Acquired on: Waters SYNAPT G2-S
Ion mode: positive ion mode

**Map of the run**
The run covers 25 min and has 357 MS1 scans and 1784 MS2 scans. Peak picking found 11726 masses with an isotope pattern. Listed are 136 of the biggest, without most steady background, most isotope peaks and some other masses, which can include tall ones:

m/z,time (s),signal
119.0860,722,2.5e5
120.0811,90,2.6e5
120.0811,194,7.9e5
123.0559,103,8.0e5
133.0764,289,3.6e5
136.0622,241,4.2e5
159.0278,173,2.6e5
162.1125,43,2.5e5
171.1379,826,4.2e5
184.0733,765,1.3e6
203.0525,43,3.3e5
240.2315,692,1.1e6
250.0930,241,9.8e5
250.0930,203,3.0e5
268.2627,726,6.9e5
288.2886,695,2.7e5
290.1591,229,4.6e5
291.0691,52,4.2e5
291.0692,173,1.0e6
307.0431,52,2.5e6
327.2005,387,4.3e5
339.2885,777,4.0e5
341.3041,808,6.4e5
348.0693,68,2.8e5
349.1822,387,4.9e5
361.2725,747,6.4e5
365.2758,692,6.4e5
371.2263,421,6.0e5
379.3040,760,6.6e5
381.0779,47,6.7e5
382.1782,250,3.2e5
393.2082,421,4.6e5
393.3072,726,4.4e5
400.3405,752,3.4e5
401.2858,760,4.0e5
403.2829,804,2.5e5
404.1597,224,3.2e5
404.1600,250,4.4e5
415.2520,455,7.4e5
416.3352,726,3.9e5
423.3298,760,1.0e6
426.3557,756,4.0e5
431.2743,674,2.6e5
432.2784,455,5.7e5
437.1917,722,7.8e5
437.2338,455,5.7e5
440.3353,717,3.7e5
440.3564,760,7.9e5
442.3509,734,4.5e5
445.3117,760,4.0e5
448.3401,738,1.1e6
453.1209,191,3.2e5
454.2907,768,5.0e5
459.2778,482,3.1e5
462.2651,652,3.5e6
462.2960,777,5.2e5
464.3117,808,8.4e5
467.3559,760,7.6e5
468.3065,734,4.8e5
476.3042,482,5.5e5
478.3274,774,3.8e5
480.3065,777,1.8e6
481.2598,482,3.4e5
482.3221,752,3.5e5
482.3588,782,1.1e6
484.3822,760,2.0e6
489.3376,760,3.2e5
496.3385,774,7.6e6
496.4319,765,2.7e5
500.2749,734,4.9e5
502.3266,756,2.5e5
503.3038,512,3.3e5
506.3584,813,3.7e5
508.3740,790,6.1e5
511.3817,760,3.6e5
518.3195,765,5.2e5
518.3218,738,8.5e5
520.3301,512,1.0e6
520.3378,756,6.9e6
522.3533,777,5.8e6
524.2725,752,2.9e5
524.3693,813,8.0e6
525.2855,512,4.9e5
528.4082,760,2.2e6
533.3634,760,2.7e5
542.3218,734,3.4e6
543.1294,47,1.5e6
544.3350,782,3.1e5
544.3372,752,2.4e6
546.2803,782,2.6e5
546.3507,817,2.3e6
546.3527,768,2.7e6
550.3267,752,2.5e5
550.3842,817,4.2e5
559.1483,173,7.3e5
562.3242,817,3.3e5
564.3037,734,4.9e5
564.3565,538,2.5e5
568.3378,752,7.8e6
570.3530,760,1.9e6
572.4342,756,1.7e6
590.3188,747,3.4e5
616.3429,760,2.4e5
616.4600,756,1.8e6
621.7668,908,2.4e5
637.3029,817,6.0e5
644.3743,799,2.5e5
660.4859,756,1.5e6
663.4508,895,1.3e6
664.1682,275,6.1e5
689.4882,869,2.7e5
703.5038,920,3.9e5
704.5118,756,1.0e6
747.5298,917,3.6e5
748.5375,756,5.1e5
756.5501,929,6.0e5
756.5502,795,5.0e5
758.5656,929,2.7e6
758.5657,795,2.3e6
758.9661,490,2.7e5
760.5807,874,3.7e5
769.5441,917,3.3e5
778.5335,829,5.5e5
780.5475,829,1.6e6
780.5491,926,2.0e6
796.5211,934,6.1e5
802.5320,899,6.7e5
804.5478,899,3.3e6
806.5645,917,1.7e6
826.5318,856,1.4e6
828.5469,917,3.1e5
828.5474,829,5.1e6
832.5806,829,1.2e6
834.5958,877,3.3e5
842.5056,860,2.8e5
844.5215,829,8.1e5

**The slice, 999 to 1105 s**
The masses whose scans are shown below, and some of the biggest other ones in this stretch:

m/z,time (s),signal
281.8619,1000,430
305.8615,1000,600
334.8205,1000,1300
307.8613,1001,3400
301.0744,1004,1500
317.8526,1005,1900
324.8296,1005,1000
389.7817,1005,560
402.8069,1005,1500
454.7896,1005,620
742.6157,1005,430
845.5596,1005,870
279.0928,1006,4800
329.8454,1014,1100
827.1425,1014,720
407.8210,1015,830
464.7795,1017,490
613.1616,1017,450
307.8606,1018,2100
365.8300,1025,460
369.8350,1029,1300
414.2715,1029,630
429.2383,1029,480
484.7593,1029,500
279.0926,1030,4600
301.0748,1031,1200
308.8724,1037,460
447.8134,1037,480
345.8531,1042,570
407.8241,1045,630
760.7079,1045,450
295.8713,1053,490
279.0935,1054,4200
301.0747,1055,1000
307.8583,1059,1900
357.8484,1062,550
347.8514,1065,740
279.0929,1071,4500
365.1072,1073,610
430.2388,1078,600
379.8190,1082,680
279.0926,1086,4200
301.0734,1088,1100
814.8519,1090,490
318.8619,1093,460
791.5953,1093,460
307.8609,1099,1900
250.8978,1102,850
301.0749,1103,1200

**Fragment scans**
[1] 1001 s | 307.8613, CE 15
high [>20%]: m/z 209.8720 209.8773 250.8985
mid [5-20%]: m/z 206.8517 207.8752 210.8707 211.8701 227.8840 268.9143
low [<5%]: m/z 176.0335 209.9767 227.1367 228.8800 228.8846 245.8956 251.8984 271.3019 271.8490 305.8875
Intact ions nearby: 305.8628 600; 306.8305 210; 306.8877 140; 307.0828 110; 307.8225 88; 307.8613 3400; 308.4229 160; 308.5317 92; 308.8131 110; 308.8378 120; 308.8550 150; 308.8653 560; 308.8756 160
Likely inorganic or metal-containing ion. A better scan would help confirm this.

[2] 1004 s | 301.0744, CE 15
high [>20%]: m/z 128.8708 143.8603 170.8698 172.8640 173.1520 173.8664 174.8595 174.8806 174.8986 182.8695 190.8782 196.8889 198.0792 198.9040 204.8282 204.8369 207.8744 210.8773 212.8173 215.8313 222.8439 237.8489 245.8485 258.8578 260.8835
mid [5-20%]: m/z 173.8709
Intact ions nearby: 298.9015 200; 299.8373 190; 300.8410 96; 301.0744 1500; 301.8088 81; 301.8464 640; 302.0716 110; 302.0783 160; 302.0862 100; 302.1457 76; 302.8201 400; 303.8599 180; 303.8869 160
Ion formula C18H15NaOP+; adduct and structure open. This ion alone may not settle the call. Much of the strong signal is not assigned to this ion.

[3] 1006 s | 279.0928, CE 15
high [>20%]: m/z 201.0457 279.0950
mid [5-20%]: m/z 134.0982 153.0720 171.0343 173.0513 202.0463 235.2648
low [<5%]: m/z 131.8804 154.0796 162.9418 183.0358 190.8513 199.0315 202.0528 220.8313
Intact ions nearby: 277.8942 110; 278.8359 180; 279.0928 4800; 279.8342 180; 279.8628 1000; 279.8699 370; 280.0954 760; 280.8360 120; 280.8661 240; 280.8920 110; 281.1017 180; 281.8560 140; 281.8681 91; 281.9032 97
Tentatively Triphenylphosphine oxide, O=P(c1ccccc1)(c1ccccc1)c1ccccc1 (C18H15OP, [M+H]+). A better scan would help confirm this.
Assigned peaks: m/z 201.0457 C12H10OP+ (C6H6 lost) | m/z 279.0950 C18H16OP+ precursor
Possible structures for C18H15OP [M+H]+ (probability): Triphenylphosphine oxide, O=P(c1ccccc1)(c1ccccc1)c1ccccc1 70% | other 30%

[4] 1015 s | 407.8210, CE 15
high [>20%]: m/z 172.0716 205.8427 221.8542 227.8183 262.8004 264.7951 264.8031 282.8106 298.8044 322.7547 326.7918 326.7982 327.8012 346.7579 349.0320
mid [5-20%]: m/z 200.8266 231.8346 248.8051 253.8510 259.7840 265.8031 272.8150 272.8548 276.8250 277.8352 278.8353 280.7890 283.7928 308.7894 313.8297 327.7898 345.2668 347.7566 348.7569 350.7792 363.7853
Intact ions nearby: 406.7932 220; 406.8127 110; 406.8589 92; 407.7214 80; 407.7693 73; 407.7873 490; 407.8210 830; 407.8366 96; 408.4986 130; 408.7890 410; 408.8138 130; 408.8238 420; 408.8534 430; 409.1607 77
Small ions: 172.0716 C6H10N3O3+. The spectrum may be mixed.

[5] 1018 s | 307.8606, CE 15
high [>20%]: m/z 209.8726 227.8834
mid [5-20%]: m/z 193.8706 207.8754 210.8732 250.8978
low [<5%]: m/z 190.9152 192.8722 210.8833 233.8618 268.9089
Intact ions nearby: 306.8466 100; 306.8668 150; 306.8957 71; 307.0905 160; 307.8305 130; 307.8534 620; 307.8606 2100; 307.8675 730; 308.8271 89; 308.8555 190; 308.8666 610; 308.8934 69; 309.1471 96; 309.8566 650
Likely inorganic or metal-containing ion. A better scan would help confirm this. The spectrum may be mixed.

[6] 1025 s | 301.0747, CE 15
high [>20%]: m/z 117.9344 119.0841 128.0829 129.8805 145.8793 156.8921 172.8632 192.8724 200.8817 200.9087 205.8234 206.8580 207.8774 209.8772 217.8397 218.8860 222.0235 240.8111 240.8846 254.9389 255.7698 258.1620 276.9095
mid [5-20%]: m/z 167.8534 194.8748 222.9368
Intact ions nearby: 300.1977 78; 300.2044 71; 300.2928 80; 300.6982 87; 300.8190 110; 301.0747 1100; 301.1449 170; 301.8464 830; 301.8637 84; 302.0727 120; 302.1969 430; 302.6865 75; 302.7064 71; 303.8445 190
Ion formula C18H15NaOP+; adduct and structure open. This ion alone may not settle the call. Much of the strong signal is not assigned to this ion. The spectrum may be mixed.

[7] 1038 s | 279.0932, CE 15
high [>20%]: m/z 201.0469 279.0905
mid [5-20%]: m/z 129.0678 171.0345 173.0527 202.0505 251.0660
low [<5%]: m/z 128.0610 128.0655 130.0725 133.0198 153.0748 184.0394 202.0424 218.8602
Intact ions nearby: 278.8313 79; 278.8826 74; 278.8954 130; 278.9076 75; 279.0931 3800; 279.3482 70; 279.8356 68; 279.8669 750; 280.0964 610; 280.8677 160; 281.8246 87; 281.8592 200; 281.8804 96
Tentatively Triphenylphosphine oxide, O=P(c1ccccc1)(c1ccccc1)c1ccccc1 (C18H15OP, [M+H]+). A better scan would help confirm this.
Assigned peaks: m/z 201.0469 C12H10OP+ (C6H6 lost) | m/z 279.0905 C18H16OP+ precursor
Possible structures for C18H15OP [M+H]+ (probability): Triphenylphosphine oxide, O=P(c1ccccc1)(c1ccccc1)c1ccccc1 54% | other 46%

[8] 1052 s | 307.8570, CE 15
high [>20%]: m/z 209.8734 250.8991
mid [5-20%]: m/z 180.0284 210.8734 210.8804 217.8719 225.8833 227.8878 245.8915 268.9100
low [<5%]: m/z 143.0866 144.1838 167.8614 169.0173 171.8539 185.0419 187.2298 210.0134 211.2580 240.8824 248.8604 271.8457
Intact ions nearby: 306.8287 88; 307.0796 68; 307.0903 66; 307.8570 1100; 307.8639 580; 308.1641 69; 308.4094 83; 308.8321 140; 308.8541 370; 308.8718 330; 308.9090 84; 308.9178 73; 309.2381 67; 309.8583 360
Likely inorganic or metal-containing ion. The spectrum may be mixed.

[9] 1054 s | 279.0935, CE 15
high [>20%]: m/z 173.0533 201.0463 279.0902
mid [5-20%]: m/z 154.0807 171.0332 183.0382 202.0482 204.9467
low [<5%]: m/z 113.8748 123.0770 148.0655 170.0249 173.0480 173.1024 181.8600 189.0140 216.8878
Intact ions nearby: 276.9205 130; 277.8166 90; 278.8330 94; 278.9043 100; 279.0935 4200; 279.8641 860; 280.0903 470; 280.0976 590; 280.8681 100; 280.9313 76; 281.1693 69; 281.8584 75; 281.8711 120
Tentatively Triphenylphosphine oxide, O=P(c1ccccc1)(c1ccccc1)c1ccccc1 (C18H15OP, [M+H]+). Likely class: Benzene and substituted derivatives. A better scan would help confirm this.
Assigned peaks: m/z 201.0463 C12H10OP+ (C6H6 lost)
Possible structures for C18H15OP [M+H]+ (probability): Triphenylphosphine oxide, O=P(c1ccccc1)(c1ccccc1)c1ccccc1 54% | other 46%

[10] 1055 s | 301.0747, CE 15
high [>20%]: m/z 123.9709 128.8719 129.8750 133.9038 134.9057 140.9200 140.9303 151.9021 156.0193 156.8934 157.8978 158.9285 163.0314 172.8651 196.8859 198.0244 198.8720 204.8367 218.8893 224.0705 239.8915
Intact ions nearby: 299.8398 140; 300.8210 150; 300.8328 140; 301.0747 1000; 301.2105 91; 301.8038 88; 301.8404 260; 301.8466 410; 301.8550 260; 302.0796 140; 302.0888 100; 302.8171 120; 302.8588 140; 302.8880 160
Ion formula C18H15NaOP+; adduct and structure open. This ion alone may not settle the call. Much of the strong signal is not assigned to this ion.

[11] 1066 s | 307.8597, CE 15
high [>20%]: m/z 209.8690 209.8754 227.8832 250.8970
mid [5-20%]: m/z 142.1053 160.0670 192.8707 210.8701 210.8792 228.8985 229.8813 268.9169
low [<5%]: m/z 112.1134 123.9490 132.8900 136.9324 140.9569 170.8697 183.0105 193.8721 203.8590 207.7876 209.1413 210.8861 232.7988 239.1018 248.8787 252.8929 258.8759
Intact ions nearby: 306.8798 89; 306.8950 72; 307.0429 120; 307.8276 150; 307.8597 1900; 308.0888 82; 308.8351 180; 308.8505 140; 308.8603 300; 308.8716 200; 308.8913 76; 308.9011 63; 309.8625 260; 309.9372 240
Likely inorganic or metal-containing ion. A better scan would help confirm this.

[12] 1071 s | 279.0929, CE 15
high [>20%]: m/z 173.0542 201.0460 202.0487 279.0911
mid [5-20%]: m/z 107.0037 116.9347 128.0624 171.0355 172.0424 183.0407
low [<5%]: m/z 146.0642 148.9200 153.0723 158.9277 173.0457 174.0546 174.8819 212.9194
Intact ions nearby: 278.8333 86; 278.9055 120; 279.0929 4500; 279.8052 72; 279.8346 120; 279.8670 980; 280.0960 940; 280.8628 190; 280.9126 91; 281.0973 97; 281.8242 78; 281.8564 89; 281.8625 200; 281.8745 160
[M+H]+ of C18H15OP, probably Triphenylphosphine oxide, O=P(c1ccccc1)(c1ccccc1)c1ccccc1. Likely class: Benzene and substituted derivatives. A better scan would help confirm this.
Assigned peaks: m/z 201.0460 C12H10OP+ from *P(=O)(c1ccccc1)c1ccccc1 | m/z 279.0911 C18H16OP+ precursor
Possible structures for C18H15OP [M+H]+ (probability): Triphenylphosphine oxide, O=P(c1ccccc1)(c1ccccc1)c1ccccc1 82% | other 18%

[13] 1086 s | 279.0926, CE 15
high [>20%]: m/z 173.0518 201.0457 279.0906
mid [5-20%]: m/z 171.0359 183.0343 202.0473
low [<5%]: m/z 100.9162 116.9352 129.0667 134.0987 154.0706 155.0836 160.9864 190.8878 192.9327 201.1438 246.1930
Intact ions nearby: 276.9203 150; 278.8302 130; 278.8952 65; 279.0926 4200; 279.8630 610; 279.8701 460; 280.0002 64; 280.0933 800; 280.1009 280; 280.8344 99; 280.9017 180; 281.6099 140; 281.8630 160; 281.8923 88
[M+H]+ of C18H15OP, probably Triphenylphosphine oxide, O=P(c1ccccc1)(c1ccccc1)c1ccccc1.
Assigned peaks: m/z 201.0457 C12H10OP+ from *P(=O)(c1ccccc1)c1ccccc1 | m/z 279.0906 C18H16OP+ precursor
Possible structures for C18H15OP [M+H]+ (probability): Triphenylphosphine oxide, O=P(c1ccccc1)(c1ccccc1)c1ccccc1 71% | other 29%

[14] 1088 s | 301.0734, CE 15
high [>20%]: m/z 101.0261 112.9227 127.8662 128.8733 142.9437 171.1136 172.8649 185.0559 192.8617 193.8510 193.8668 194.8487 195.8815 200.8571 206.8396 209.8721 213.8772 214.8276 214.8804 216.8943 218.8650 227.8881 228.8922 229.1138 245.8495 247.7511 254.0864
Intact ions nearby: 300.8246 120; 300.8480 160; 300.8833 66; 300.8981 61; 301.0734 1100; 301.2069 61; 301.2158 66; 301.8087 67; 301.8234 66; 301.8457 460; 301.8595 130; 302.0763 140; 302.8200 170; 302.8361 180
Ion formula C18H15NaOP+; adduct and structure open. This ion alone may not settle the call. Much of the strong signal is not assigned to this ion.

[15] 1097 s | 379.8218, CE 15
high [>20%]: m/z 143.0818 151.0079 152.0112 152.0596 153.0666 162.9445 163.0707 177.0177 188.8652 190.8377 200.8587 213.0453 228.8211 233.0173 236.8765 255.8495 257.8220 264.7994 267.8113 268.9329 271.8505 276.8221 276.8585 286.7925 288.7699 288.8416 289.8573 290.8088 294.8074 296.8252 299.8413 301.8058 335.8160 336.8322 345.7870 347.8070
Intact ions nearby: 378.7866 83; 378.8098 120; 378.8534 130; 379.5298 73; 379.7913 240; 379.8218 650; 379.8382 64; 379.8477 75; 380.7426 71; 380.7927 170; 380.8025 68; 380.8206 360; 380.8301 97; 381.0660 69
Small ions: 143.0818 C6H11N2O2+. The spectrum may be mixed.

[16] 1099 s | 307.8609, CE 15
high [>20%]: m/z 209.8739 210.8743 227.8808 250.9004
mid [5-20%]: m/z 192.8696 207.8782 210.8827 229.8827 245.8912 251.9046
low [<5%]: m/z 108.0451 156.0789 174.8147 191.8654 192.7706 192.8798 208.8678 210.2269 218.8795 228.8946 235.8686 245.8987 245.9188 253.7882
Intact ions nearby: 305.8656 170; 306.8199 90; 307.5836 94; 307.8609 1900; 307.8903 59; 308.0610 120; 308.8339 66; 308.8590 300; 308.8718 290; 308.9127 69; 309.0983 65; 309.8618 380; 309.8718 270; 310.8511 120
Likely inorganic or metal-containing ion.

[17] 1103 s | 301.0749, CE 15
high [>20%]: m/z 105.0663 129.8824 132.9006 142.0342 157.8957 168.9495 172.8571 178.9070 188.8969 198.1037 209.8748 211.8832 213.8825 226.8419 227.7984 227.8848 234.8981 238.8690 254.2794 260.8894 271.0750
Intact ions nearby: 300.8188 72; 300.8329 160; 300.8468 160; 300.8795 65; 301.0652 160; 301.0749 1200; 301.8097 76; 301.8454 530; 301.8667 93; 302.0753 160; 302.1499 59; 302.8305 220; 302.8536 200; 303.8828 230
Ion formula C18H15NaOP+; adduct and structure open. This ion alone may not settle the call. Much of the strong signal is not assigned to this ion.

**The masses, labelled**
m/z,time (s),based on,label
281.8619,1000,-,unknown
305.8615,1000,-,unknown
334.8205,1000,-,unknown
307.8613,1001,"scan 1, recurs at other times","probably an inorganic or metal-containing ion (perhaps background, or a peak's tail)"
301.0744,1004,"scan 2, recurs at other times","probably C18H15NaOP+ (the spectrum may be mixed) (perhaps background, or a peak's tail)"
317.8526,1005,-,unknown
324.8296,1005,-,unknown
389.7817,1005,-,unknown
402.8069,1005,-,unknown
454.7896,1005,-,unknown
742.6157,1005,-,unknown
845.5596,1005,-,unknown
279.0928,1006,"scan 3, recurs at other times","tentatively Triphenylphosphine oxide, C18H15OP [M+H]+, usually a lab contaminant (perhaps background, or a peak's tail)"
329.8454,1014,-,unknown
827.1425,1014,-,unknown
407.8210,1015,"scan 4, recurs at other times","unknown (perhaps background, or a peak's tail)"
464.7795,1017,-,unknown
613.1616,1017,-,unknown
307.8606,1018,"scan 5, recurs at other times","probably an inorganic or metal-containing ion (perhaps background, or a peak's tail)"
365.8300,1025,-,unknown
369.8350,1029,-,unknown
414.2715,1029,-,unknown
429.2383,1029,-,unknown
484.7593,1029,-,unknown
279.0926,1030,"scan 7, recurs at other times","tentatively Triphenylphosphine oxide, C18H15OP [M+H]+, usually a lab contaminant (perhaps background, or a peak's tail)"
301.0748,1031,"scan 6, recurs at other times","probably C18H15NaOP+ (the spectrum may be mixed) (perhaps background, or a peak's tail)"
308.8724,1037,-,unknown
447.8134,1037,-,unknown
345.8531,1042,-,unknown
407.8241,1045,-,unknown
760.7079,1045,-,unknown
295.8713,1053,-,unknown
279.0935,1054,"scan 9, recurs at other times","tentatively Triphenylphosphine oxide, C18H15OP [M+H]+, usually a lab contaminant (perhaps background, or a peak's tail)"
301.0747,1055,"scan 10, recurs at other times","probably C18H15NaOP+ (the spectrum may be mixed) (perhaps background, or a peak's tail)"
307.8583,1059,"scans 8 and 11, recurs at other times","probably an inorganic or metal-containing ion (perhaps background, or a peak's tail)"
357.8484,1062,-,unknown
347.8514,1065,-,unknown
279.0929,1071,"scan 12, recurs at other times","likely Triphenylphosphine oxide, C18H15OP [M+H]+, usually a lab contaminant (perhaps background, or a peak's tail)"
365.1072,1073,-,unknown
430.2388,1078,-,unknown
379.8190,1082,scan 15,unknown
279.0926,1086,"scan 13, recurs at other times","likely Triphenylphosphine oxide, C18H15OP [M+H]+, usually a lab contaminant (perhaps background, or a peak's tail)"
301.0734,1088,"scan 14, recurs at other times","probably C18H15NaOP+ (the spectrum may be mixed) (perhaps background, or a peak's tail)"
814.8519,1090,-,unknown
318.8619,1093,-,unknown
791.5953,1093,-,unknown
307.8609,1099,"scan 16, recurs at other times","probably an inorganic or metal-containing ion (perhaps background, or a peak's tail)"
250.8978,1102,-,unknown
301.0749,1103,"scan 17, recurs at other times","probably C18H15NaOP+ (the spectrum may be mixed) (perhaps background, or a peak's tail)"